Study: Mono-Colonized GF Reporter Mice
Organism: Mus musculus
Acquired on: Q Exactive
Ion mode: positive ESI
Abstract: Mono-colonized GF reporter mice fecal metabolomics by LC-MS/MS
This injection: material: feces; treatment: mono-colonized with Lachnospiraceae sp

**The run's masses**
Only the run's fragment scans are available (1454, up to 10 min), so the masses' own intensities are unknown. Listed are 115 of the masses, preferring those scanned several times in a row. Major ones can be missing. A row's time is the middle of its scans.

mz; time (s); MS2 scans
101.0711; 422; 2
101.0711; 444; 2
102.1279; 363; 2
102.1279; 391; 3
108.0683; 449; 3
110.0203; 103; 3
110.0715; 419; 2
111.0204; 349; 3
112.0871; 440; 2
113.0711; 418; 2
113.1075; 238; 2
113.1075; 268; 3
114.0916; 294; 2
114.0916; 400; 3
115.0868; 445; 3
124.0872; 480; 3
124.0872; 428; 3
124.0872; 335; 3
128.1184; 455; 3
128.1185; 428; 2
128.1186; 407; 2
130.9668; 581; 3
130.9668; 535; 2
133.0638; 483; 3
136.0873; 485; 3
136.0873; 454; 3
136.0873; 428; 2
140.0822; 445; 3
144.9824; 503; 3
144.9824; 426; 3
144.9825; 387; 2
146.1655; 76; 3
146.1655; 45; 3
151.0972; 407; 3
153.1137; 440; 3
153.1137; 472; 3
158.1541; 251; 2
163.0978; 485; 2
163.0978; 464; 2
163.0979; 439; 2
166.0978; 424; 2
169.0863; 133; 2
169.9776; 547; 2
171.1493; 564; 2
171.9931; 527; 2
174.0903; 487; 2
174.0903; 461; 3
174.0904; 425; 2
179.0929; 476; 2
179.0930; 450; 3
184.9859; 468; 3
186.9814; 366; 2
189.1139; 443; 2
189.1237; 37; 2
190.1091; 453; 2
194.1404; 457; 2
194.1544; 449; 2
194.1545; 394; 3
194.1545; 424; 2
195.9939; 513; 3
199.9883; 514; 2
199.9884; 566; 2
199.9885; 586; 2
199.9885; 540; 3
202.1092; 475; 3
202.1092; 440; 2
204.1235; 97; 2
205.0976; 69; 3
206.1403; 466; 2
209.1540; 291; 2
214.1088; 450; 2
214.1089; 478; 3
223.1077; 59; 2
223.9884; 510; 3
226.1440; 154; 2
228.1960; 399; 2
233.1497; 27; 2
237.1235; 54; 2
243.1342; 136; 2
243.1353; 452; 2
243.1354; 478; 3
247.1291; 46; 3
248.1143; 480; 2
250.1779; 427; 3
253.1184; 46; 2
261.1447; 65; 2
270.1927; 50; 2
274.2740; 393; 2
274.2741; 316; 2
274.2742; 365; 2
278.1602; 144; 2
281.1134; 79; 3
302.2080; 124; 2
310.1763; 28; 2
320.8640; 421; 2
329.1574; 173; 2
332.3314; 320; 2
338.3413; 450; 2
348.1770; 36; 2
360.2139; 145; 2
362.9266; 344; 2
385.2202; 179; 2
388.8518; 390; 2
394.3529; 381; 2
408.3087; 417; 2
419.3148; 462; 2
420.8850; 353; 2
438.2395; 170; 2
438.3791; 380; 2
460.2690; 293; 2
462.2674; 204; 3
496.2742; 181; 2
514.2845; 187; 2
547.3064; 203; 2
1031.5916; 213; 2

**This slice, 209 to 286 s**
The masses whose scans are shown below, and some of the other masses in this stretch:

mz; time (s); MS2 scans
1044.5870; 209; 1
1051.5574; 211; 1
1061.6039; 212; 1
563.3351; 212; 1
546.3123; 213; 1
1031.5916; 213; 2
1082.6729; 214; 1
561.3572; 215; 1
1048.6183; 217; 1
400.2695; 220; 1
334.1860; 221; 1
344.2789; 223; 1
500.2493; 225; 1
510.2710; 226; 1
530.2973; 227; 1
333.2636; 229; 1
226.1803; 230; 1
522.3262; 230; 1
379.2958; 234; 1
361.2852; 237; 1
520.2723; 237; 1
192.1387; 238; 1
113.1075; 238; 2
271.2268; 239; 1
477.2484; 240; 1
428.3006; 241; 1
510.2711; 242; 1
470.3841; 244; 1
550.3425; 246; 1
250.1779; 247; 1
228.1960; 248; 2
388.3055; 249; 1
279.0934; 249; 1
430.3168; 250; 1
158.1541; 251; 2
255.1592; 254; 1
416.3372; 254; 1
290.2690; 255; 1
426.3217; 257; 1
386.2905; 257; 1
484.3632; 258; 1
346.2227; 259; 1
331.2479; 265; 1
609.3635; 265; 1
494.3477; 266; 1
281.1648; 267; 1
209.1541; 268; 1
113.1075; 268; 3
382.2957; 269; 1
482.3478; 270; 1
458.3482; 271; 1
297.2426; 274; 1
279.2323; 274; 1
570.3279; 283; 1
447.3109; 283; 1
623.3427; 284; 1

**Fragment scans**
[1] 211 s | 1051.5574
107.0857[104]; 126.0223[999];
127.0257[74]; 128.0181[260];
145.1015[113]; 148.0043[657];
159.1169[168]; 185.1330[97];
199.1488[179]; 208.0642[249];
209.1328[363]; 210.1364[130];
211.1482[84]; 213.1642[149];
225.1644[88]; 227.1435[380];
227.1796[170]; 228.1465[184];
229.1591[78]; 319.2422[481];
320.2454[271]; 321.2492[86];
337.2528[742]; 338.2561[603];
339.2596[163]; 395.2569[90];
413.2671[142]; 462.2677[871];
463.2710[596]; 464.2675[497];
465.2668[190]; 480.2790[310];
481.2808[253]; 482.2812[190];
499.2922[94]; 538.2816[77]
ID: Fragments with one fitting formula: 159.1169 C12H15+, 145.1015 C11H13+, 107.0857 C8H11+.

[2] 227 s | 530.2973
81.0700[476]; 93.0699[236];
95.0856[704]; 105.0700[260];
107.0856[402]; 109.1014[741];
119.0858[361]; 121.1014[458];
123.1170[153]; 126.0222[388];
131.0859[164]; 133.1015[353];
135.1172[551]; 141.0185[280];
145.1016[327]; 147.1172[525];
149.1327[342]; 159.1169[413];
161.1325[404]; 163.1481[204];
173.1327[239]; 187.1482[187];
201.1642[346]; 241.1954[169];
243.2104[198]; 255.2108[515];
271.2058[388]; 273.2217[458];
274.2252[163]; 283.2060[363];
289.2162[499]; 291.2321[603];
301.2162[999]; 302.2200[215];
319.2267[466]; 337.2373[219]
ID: Tentative formulas, best first: C26H44NO10+, score 0.70; C27H48NO5S2+, score 0.24. Under C26H44NO10+: assigned ions: 337.2373 C20H33O4+, 319.2267 C20H31O3+, 301.2162 C20H29O2+, 291.2321 C19H31O2+, 289.2162 C19H29O2+, 283.2060 C20H27O+, 273.2217 C19H29O+, 271.2058 C19H27O+, 255.2108 C19H27+, 243.2104 C18H27+, 241.1954 C18H25+, 201.1642 C15H21+, 187.1482 C14H19+, 173.1327 C13H17+, 163.1481 C12H19+, 161.1325 C12H17+, 159.1169 C12H15+, 149.1327 C11H17+, 147.1172 C11H15+, 145.1016 C11H13+, 141.0185 C6H5O4+, 135.1172 C10H15+, 133.1015 C10H13+, 131.0859 C10H11+, 123.1170 C9H15+, 121.1014 C9H13+, 119.0858 C9H11+, 109.1014 C8H13+, 107.0856 C8H11+, 105.0700 C8H9+, 95.0856 C7H11+, 93.0699 C7H9+, 81.0700 C6H9+.

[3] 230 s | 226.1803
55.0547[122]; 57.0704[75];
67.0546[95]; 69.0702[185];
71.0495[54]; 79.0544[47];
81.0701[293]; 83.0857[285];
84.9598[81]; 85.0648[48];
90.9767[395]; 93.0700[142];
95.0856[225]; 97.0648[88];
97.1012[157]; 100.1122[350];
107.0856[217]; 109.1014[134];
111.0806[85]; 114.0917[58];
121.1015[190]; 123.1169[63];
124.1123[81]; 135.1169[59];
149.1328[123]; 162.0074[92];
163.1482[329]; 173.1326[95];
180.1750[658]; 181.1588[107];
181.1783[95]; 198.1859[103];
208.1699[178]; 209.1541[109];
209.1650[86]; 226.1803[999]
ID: The ion is C13H24NO2+.
Fragment ions: 226.1803: C13H24NO2+ precursor | 209.1541: C13H21O2+ (loss of NH3) | 208.1699: C13H22NO+ (loss of H2O) | 198.1859: C12H24NO+ (loss of CO) | 181.1588: C12H21O+ (loss of CH3NO) | 180.1750: C12H22N+ (loss of CH2O2) | 173.1326: C13H17+ (loss of 2 H2O + NH3) | 163.1482: C12H19+ (loss of CH5NO2) | 149.1328: C11H17+ (loss of C2H7NO2) | 135.1169: C10H15+ (loss of C3H9NO2) | 124.1123: C8H14N+ | 123.1169: C9H15+ | 121.1015: C9H13+ | 114.0917: C6H12NO+ | 111.0806: C7H11O+ | 109.1014: C8H13+ | 107.0856: C8H11+ | 100.1122: C6H14N+ | 97.1012: C7H13+ | 97.0648: C6H9O+ | 95.0856: C7H11+ | 93.0700: C7H9+ | 85.0648: C5H9O+ | 83.0857: C6H11+ | 81.0701: C6H9+ | 79.0544: C6H7+ | 71.0495: C4H7O+ | 69.0702: C5H9+ | 67.0546: C5H7+ | 57.0704: C4H9+ | 55.0547: C4H7+
Structure candidates, most likely first: 13-amino-13-oxotridecanoic acid, NC(=O)CCCCCCCCCCCC(=O)O as [M+H-H2O]+ (in silico) (0.09) | azacyclotetradecane-2,14-dione, O=C1CCCCCCCCCCCC(=O)N1 as [M+H]+ (0.03) | 12-(methylamino)-12-oxododecanoic acid, CNC(=O)CCCCCCCCCCC(=O)O as [M+H-H2O]+ (0.03) | none of these (0.85)

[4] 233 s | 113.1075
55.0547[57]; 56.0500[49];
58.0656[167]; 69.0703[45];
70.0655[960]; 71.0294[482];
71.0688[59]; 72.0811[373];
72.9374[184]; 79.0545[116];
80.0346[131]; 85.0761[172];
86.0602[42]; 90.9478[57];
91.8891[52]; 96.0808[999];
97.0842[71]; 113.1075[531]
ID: The ion is C6H13N2+.
Fragment ions: 113.1075: C6H13N2+ precursor | 96.0808: C6H10N+ (loss of NH3) | 85.0761: C4H9N2+ (loss of C2H4) | 72.0811: C4H10N+ (loss of C2H3N) | 70.0655: C4H8N+ (loss of C2H5N) | 69.0703: C5H9+ (loss of CH4N2) | 58.0656: C3H8N+ (loss of C3H5N) | 56.0500: C3H6N+ (loss of C3H7N) | 55.0547: C4H7+ (loss of C2H6N2)

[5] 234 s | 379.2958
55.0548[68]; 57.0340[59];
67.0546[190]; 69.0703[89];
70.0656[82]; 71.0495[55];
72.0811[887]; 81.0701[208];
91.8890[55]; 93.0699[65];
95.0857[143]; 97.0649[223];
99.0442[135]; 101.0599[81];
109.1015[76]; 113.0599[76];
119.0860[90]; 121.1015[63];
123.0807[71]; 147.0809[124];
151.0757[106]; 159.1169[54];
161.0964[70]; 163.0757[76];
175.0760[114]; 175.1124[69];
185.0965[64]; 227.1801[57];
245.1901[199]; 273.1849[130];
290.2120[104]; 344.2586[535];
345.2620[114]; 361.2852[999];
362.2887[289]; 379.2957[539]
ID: C22H39N2O3+; most likely C22H38N2O3 as [M+H]+. No structure assigned.
Fragment ions: 379.2957: C22H39N2O3+ precursor | 361.2852: C22H37N2O2+ (loss of H2O) | 344.2586: C22H34NO2+ (loss of H2O + NH3) | 290.2120: C18H28NO2+ (loss of C4H11NO) | 245.1901: C17H25O+ | 185.0965: C13H13O+ | 175.1124: C12H15O+ | 175.0760: C11H11O2+ | 163.0757: C10H11O2+ | 161.0964: C11H13O+ | 159.1169: C12H15+ | 151.0757: C9H11O2+ | 147.0809: C10H11O+ | 123.0807: C8H11O+ | 121.1015: C9H13+ | 119.0860: C9H11+ | 113.0599: C6H9O2+ | 109.1015: C8H13+ | 101.0599: C5H9O2+ | 99.0442: C5H7O2+ | 97.0649: C6H9O+ | 95.0857: C7H11+ | 93.0699: C7H9+ | 81.0701: C6H9+ | 72.0811: C4H10N+ | 71.0495: C4H7O+ | 70.0656: C4H8N+ | 69.0703: C5H9+ | 67.0546: C5H7+ | 57.0340: C3H5O+ | 55.0548: C4H7+

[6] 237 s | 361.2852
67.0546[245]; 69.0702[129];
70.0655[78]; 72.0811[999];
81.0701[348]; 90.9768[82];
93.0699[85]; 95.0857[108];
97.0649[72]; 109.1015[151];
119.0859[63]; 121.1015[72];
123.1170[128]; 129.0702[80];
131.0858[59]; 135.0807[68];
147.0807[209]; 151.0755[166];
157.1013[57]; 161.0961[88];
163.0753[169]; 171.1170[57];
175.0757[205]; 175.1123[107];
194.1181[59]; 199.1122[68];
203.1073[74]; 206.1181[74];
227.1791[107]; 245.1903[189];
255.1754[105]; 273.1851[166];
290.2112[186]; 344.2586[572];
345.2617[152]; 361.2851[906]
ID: Elutes with scan 5, and together they fit one molecule, C22H38N2O3, as [M+H]+ there and [M+H-H2O]+ here. The ion is then C22H37N2O2+.
Fragment ions: 361.2851: C22H37N2O2+ precursor | 344.2586: C22H34NO2+ (loss of NH3) | 290.2112: C18H28NO2+ (loss of C4H9N) | 273.1851: C18H25O2+ (loss of C4H12N2) | 245.1903: C17H25O+ | 227.1791: C17H23+ | 206.1181: C12H16NO2+ | 203.1073: C13H15O2+ | 194.1181: C11H16NO2+ | 175.1123: C12H15O+ | 175.0757: C11H11O2+ | 171.1170: C13H15+ | 163.0753: C10H11O2+ | 161.0961: C11H13O+ | 157.1013: C12H13+ | 151.0755: C9H11O2+ | 147.0807: C10H11O+ | 135.0807: C9H11O+ | 131.0858: C10H11+ | 129.0702: C10H9+ | 123.1170: C9H15+ | 121.1015: C9H13+ | 119.0859: C9H11+ | 109.1015: C8H13+ | 97.0649: C6H9O+ | 95.0857: C7H11+ | 93.0699: C7H9+ | 81.0701: C6H9+ | 72.0811: C4H10N+ | 70.0655: C4H8N+ | 69.0702: C5H9+ | 67.0546: C5H7+

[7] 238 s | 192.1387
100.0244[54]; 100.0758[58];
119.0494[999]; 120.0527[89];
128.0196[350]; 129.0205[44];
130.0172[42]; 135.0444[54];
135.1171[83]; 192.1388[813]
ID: The ion is C12H18NO+. Class: Benzene and substituted derivatives.
Fragment ions: 192.1388: C12H18NO+ precursor | 135.1171: C10H15+ (loss of C2H3NO) | 119.0494: C8H7O+ (loss of C4H11N) | 100.0758: C5H10NO+ (loss of C7H8)

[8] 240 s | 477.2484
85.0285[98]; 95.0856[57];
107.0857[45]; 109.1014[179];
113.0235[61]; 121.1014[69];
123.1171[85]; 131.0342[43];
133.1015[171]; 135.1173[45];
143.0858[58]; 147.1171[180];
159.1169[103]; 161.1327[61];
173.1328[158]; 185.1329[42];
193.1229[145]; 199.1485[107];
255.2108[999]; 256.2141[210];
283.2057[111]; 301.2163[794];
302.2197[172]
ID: The ion is C26H37O8+.
Fragment ions: 301.2163: C20H29O2+ | 283.2057: C20H27O+ | 255.2108: C19H27+ | 199.1485: C15H19+ | 193.1229: C12H17O2+ | 185.1329: C14H17+ | 173.1328: C13H17+ | 161.1327: C12H17+ | 159.1169: C12H15+ | 147.1171: C11H15+ | 143.0858: C11H11+ | 135.1173: C10H15+ | 133.1015: C10H13+ | 131.0342: C5H7O4+ | 123.1171: C9H15+ | 121.1014: C9H13+ | 113.0235: C5H5O3+ | 109.1014: C8H13+ | 107.0857: C8H11+ | 95.0856: C7H11+ | 85.0285: C4H5O2+

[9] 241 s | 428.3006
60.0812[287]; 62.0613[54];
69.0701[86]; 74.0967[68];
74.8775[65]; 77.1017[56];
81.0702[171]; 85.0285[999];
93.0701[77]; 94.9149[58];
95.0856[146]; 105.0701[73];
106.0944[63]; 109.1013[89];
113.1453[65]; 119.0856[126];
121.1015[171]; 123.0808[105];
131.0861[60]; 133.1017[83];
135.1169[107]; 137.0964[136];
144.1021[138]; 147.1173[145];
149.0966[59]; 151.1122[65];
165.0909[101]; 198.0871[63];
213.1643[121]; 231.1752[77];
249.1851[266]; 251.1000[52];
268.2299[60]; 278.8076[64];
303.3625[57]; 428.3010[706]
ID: CAR 16:2;O2, C23H41NO6, [M+H]+; acylcarnitine by its class-specific fragments.
Fragment ions: 428.3010: C23H42NO6+ precursor | 249.1851: C16H25O2+ | 231.1752: C16H23O+ | 213.1643: C16H21+ | 165.0909: C10H13O2+ | 151.1122: C10H15O+ | 149.0966: C10H13O+ | 147.1173: C11H15+ | 144.1021: C7H14NO2+ | 137.0964: C9H13O+ | 135.1169: C10H15+ | 133.1017: C10H13+ | 131.0861: C10H11+ | 123.0808: C8H11O+ | 121.1015: C9H13+ | 119.0856: C9H11+ | 109.1013: C8H13+ | 105.0701: C8H9+ | 95.0856: C7H11+ | 93.0701: C7H9+ | 85.0285: C4H5O2+ | 81.0702: C6H9+ | 74.0967: C4H12N+ | 69.0701: C5H9+ | 60.0812: C3H10N+

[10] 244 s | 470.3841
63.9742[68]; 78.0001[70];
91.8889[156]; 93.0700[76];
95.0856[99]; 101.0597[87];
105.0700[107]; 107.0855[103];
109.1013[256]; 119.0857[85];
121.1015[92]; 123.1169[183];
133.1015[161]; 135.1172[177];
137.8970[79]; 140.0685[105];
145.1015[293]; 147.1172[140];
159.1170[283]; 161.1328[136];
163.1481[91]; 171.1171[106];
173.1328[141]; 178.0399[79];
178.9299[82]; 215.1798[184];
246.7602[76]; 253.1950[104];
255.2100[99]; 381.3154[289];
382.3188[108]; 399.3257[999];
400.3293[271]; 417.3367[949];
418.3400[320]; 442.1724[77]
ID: C27H52NO5+; most likely C27H48O5 as [M+NH4]+. No structure assigned. Class: Steroids and steroid derivatives.
Fragment ions: 417.3367: C27H45O3+ (loss of 2 H2O + NH3) | 399.3257: C27H43O2+ | 381.3154: C27H41O+ | 255.2100: C19H27+ | 253.1950: C19H25+ | 215.1798: C16H23+ | 173.1328: C13H17+ | 171.1171: C13H15+ | 163.1481: C12H19+ | 161.1328: C12H17+ | 159.1170: C12H15+ | 147.1172: C11H15+ | 145.1015: C11H13+ | 135.1172: C10H15+ | 133.1015: C10H13+ | 123.1169: C9H15+ | 121.1015: C9H13+ | 119.0857: C9H11+ | 109.1013: C8H13+ | 107.0855: C8H11+ | 105.0700: C8H9+ | 101.0597: C5H9O2+ | 95.0856: C7H11+ | 93.0700: C7H9+
Structure candidates for C27H48O5 [M+NH4]+, most likely first: 5beta-Bufol, CC(CCCC(C)(O)CO)C1CCC2C3C(O)CC4CC(O)CCC4(C)C3CC(O)C12C (0.14) | 5b-Cholestane-3a,7a,12a,24,25-pentol, CC(CCC(O)C(C)(C)O)C1CCC2C3C(O)CC4CC(O)CCC4(C)C3CC(O)C12C (0.08) | 5b-Cholestane-3a,7a,12a,23R,25-pentol, CC(CC(O)CC(C)(C)O)C1CCC2C3C(O)CC4CC(O)CCC4(C)C3CC(O)C12C (0.05) | 5beta-cholestane-3alpha,7alpha,12alpha,24,26-pentol, CC(CO)C(O)CCC(C)C1CCC2C3C(O)CC4CC(O)CCC4(C)C3CC(O)C12C (0.04) | none of these (0.69)

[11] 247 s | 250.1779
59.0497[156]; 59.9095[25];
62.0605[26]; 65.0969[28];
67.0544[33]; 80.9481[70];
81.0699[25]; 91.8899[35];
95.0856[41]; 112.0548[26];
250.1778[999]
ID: The ion is C13H25NNaO2+. This ion alone may not settle the call.
Fragment ions: 250.1778: C13H25NNaO2+ precursor | 95.0856: C7H11+ | 81.0699: C6H9+ | 67.0544: C5H7+ | 62.0605: C2H8NO+ | 59.0497: C3H7O+

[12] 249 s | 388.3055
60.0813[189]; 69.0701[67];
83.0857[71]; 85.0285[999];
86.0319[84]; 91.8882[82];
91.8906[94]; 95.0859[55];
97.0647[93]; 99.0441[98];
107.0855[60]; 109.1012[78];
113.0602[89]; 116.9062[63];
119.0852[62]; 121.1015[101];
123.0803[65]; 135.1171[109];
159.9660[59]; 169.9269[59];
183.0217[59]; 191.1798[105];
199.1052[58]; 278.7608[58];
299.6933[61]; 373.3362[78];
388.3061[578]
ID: Fragments are those of a acylcarnitine. Mass fits CAR 14:0;O, C21H41NO5, as [M+H]+.
Fragment ions: 388.3061: C21H42NO5+ precursor | 191.1798: C14H23+ | 135.1171: C10H15+ | 123.0803: C8H11O+ | 121.1015: C9H13+ | 119.0852: C9H11+ | 113.0602: C6H9O2+ | 109.1012: C8H13+ | 107.0855: C8H11+ | 99.0441: C5H7O2+ | 97.0647: C6H9O+ | 95.0859: C7H11+ | 85.0285: C4H5O2+ | 83.0857: C6H11+ | 69.0701: C5H9+ | 60.0813: C3H10N+

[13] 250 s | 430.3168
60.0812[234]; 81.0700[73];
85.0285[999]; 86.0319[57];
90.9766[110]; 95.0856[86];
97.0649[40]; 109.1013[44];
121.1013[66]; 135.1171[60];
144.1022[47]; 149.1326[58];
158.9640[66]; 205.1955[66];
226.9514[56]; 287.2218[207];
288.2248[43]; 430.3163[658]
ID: [M+H]+ of CAR 16:1;O2, C23H43NO6 (rule-based lipid annotation).
Fragment ions: 430.3163: C23H44NO6+ precursor | 287.2218: C16H31O4+ | 205.1955: C15H25+ | 149.1326: C11H17+ | 144.1022: C7H14NO2+ | 135.1171: C10H15+ | 121.1013: C9H13+ | 109.1013: C8H13+ | 97.0649: C6H9O+ | 95.0856: C7H11+ | 85.0285: C4H5O2+ | 81.0700: C6H9+ | 60.0812: C3H10N+

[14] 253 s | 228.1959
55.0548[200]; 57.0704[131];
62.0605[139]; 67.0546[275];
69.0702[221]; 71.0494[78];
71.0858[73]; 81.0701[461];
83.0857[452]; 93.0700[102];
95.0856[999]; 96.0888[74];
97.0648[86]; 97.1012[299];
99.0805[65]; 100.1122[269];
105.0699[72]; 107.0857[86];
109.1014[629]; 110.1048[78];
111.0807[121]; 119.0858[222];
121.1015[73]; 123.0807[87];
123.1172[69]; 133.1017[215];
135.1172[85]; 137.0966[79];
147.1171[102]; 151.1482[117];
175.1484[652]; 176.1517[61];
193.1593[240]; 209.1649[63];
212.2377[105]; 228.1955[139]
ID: The ion is C13H26NO2+. Class: Fatty Acyls.
Fragment ions: 228.1955: C13H26NO2+ precursor | 193.1593: C13H21O+ (loss of H2O + NH3) | 175.1484: C13H19+ (loss of 2 H2O + NH3) | 151.1482: C11H19+ (loss of C2H7NO2) | 147.1171: C11H15+ | 135.1172: C10H15+ | 133.1017: C10H13+ | 123.1172: C9H15+ | 123.0807: C8H11O+ | 121.1015: C9H13+ | 119.0858: C9H11+ | 111.0807: C7H11O+ | 109.1014: C8H13+ | 107.0857: C8H11+ | 105.0699: C8H9+ | 100.1122: C6H14N+ | 99.0805: C6H11O+ | 97.1012: C7H13+ | 97.0648: C6H9O+ | 95.0856: C7H11+ | 93.0700: C7H9+ | 83.0857: C6H11+ | 81.0701: C6H9+ | 71.0858: C5H11+ | 71.0494: C4H7O+ | 69.0702: C5H9+ | 67.0546: C5H7+ | 62.0605: C2H8NO+ | 57.0704: C4H9+ | 55.0548: C4H7+

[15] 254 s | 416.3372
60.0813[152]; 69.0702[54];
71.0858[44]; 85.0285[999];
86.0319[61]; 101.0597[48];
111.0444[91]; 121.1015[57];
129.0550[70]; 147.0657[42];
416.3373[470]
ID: Lipid: CAR 16:0;O (C23H45NO5, [M+H]+).
Fragment ions: 416.3373: C23H46NO5+ precursor | 147.0657: C6H11O4+ | 129.0550: C6H9O3+ | 121.1015: C9H13+ | 111.0444: C6H7O2+ | 101.0597: C5H9O2+ | 85.0285: C4H5O2+ | 71.0858: C5H11+ | 69.0702: C5H9+ | 60.0813: C3H10N+

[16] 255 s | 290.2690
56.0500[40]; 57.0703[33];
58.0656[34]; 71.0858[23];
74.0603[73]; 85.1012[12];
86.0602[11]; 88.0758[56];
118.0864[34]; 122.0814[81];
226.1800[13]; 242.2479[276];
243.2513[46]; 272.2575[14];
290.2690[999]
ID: The ion is C16H36NO3+. Class: Organonitrogen compounds.
Fragment ions: 290.2690: C16H36NO3+ precursor | 242.2479: C15H32NO+ (loss of CH4O2) | 122.0814: C4H12NO3+ | 118.0864: C5H12NO2+ | 88.0758: C4H10NO+ | 86.0602: C4H8NO+ | 85.1012: C6H13+ | 74.0603: C3H8NO+ | 71.0858: C5H11+ | 58.0656: C3H8N+ | 57.0703: C4H9+ | 56.0500: C3H6N+

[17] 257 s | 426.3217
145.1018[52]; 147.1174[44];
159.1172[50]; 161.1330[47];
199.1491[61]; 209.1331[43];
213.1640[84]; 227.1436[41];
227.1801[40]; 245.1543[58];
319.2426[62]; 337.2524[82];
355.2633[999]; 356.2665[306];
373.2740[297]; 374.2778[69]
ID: C24H40O5, seen as [M+NH4]+. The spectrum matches cholic acid, CC(CCC(=O)O)C1CCC2C3C(O)CC4CC(O)CCC4(C)C3CC(O)C12C (MSI level 2). Compound class: Steroids and steroid derivatives.
Fragment ions: 373.2740: C24H37O3+ (loss of 2 H2O + NH3) | 355.2633: C24H35O2+ | 337.2524: C24H33O+ | 227.1801: C17H23+ | 227.1436: C16H19O+ | 213.1640: C16H21+ | 209.1331: C16H17+ | 199.1491: C15H19+ | 161.1330: C12H17+ | 159.1172: C12H15+ | 147.1174: C11H15+ | 145.1018: C11H13+

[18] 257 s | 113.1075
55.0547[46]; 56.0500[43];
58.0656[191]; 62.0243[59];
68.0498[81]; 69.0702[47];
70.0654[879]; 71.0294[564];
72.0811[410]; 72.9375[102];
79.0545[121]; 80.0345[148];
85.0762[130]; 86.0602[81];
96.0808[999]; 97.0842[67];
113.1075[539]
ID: The ion is C6H13N2+.
Fragment ions: 113.1075: C6H13N2+ precursor | 96.0808: C6H10N+ (loss of NH3) | 85.0762: C4H9N2+ (loss of C2H4) | 72.0811: C4H10N+ (loss of C2H3N) | 70.0654: C4H8N+ (loss of C2H5N) | 69.0702: C5H9+ (loss of CH4N2) | 68.0498: C4H6N+ (loss of C2H7N) | 58.0656: C3H8N+ (loss of C3H5N) | 56.0500: C3H6N+ (loss of C3H7N) | 55.0547: C4H7+ (loss of C2H6N2)

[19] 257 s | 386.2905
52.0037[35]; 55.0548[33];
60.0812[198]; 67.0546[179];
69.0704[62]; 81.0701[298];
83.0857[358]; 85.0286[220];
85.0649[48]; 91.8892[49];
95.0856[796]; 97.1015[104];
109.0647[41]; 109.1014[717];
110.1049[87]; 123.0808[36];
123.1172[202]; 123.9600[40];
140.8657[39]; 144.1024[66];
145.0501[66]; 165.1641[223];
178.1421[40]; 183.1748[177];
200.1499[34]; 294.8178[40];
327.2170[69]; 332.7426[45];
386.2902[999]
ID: The ion is C21H40NO5+.
Fragment ions: 386.2902: C21H40NO5+ precursor | 327.2170: C18H31O5+ (loss of C3H9N) | 183.1748: C12H23O+ | 165.1641: C12H21+ | 145.0501: C6H9O4+ | 144.1024: C7H14NO2+ | 123.1172: C9H15+ | 123.0808: C8H11O+ | 109.1014: C8H13+ | 109.0647: C7H9O+ | 97.1015: C7H13+ | 95.0856: C7H11+ | 85.0649: C5H9O+ | 85.0286: C4H5O2+ | 83.0857: C6H11+ | 81.0701: C6H9+ | 69.0704: C5H9+ | 67.0546: C5H7+ | 60.0812: C3H10N+ | 55.0548: C4H7+

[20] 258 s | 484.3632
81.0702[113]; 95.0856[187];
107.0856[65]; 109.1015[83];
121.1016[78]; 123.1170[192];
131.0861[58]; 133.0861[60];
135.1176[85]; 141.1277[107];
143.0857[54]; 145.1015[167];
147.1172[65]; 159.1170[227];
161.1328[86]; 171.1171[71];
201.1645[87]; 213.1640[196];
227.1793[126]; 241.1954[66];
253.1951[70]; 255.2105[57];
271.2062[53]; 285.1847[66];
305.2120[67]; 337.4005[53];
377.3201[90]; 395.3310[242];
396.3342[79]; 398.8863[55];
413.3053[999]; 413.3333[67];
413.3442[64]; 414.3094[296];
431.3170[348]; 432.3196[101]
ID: C27H50NO6+; most likely C27H46O6 as [M+NH4]+. No structure assigned. Class: Steroids and steroid derivatives.
Fragment ions: 431.3170: C27H43O4+ (loss of 2 H2O + NH3) | 413.3053: C27H41O3+ | 255.2105: C19H27+ | 253.1951: C19H25+ | 241.1954: C18H25+ | 227.1793: C17H23+ | 213.1640: C16H21+ | 201.1645: C15H21+ | 171.1171: C13H15+ | 161.1328: C12H17+ | 159.1170: C12H15+ | 147.1172: C11H15+ | 145.1015: C11H13+ | 143.0857: C11H11+ | 141.1277: C9H17O+ | 135.1176: C10H15+ | 131.0861: C10H11+ | 123.1170: C9H15+ | 121.1016: C9H13+ | 109.1015: C8H13+ | 107.0856: C8H11+ | 95.0856: C7H11+ | 81.0702: C6H9+
Structure candidates for C27H46O6 [M+NH4]+, most likely first: CC(CCC(O)C(C)C(=O)O)C1CCC2C3C(O)CC4CC(O)CCC4(C)C3CC(O)C12C (0.13) | CC(CCCC(C)(O)C(=O)O)C1CCC2C3C(O)CC4CC(O)CCC4(C)C3CC(O)C12C (0.11) | CC(CCC(O)C(C)C(=O)O)C1C(O)CC2C3C(O)CC4CC(O)CCC4(C)C3CCC21C (0.03) | none of these (0.73)

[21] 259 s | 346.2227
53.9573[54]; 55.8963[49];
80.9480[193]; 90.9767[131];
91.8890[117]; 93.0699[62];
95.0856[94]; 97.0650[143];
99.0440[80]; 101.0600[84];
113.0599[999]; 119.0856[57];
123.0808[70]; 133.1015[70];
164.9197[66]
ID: The ion is C17H32NO6+.
Fragment ions: 133.1015: C10H13+ | 123.0808: C8H11O+ | 119.0856: C9H11+ | 113.0599: C6H9O2+ | 101.0600: C5H9O2+ | 99.0440: C5H7O2+ | 97.0650: C6H9O+ | 95.0856: C7H11+ | 93.0699: C7H9+

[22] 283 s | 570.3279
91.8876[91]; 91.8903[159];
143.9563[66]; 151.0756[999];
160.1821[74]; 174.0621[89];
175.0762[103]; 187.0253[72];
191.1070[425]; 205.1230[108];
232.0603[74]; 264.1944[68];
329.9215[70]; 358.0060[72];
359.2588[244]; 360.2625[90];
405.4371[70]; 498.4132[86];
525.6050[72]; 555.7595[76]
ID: C29H48NO10+; most likely C29H44O10 as [M+NH4]+. No structure assigned. A better scan would help confirm this.
Fragment ions: 359.2588: C23H35O3+ | 232.0603: C12H10NO4+ | 205.1230: C13H17O2+ | 191.1070: C12H15O2+ | 175.0762: C11H11O2+ | 151.0756: C9H11O2+

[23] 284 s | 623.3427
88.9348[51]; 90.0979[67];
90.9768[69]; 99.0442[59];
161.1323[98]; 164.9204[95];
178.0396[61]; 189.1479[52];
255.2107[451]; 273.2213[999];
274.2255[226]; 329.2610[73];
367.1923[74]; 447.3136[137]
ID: Ion formula probably C33H51O11+.
Fragment ions: 273.2213: C19H29O+ | 255.2107: C19H27+ | 189.1479: C10H21O3+ | 161.1323: C12H17+ | 99.0442: C5H7O2+

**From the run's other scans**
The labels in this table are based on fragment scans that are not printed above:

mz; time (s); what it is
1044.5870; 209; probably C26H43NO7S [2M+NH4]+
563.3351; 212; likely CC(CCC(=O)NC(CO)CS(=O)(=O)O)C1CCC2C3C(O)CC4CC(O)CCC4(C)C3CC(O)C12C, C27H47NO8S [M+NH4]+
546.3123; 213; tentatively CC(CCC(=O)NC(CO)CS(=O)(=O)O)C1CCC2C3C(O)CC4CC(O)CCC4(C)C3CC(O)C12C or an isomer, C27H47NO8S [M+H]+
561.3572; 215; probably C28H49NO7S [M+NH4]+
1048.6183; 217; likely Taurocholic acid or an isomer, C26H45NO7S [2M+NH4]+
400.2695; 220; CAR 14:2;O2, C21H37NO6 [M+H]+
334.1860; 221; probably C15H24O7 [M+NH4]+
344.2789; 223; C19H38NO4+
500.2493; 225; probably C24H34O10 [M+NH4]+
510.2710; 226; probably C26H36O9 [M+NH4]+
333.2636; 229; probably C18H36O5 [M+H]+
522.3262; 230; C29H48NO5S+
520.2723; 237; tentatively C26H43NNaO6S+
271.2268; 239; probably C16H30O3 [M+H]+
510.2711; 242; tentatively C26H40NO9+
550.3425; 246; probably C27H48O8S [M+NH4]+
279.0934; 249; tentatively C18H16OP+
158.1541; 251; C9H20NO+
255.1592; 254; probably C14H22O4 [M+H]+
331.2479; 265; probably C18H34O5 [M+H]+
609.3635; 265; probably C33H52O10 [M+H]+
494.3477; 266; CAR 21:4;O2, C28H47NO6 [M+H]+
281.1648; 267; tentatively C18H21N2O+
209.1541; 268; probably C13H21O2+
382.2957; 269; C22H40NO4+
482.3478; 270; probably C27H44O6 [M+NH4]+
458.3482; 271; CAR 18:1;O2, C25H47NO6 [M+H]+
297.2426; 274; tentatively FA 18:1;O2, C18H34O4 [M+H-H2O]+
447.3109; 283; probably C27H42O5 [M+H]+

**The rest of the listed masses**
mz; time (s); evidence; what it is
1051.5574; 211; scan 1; no label
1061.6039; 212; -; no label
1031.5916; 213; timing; probably [2M+H]+ of the molecule that gives 1048.6183 (likely Taurocholic acid or an isomer)
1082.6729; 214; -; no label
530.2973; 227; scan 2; no label
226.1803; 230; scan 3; C13H24NO2+
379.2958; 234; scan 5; probably C22H38N2O3 [M+H]+
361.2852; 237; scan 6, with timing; probably [M+H-H2O]+ of the molecule that gives 379.2958 (C22H38N2O3)
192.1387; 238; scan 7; C12H18NO+
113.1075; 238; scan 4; C6H13N2+
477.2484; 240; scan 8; C26H37O8+
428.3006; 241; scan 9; CAR 16:2;O2, C23H41NO6 [M+H]+
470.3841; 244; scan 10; probably C27H48O5 [M+NH4]+
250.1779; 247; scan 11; probably C13H25NNaO2+
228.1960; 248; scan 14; C13H26NO2+
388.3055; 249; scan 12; CAR 14:0;O, C21H41NO5 [M+H]+
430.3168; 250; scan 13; CAR 16:1;O2, C23H43NO6 [M+H]+
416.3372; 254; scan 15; CAR 16:0;O, C23H45NO5 [M+H]+
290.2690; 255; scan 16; C16H36NO3+
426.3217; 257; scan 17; putatively cholic acid, C24H40O5 [M+NH4]+
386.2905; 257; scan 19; C21H40NO5+
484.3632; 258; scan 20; probably C27H46O6 [M+NH4]+
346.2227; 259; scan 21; C17H32NO6+
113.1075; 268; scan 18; C6H13N2+
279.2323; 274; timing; probably [M+H-2H2O]+ of the molecule that gives 297.2426 (tentatively FA 18:1;O2)
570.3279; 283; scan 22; probably C29H44O10 [M+NH4]+
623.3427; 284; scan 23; tentatively C33H51O11+

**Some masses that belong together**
- At 217 s, 2 masses probably come from one molecule, likely Taurocholic acid or an isomer (C26H45NO7S): 1048.6183 [2M+NH4]+ and 1031.5916 [2M+H]+.
- At 234 s, 2 masses probably come from one molecule, C22H38N2O3: 379.2958 [M+H]+ and 361.2852 [M+H-H2O]+.
- At 274 s, 2 masses probably come from one molecule, tentatively FA 18:1;O2 (C18H34O4): 297.2426 [M+H-H2O]+ and 279.2323 [M+H-2H2O]+.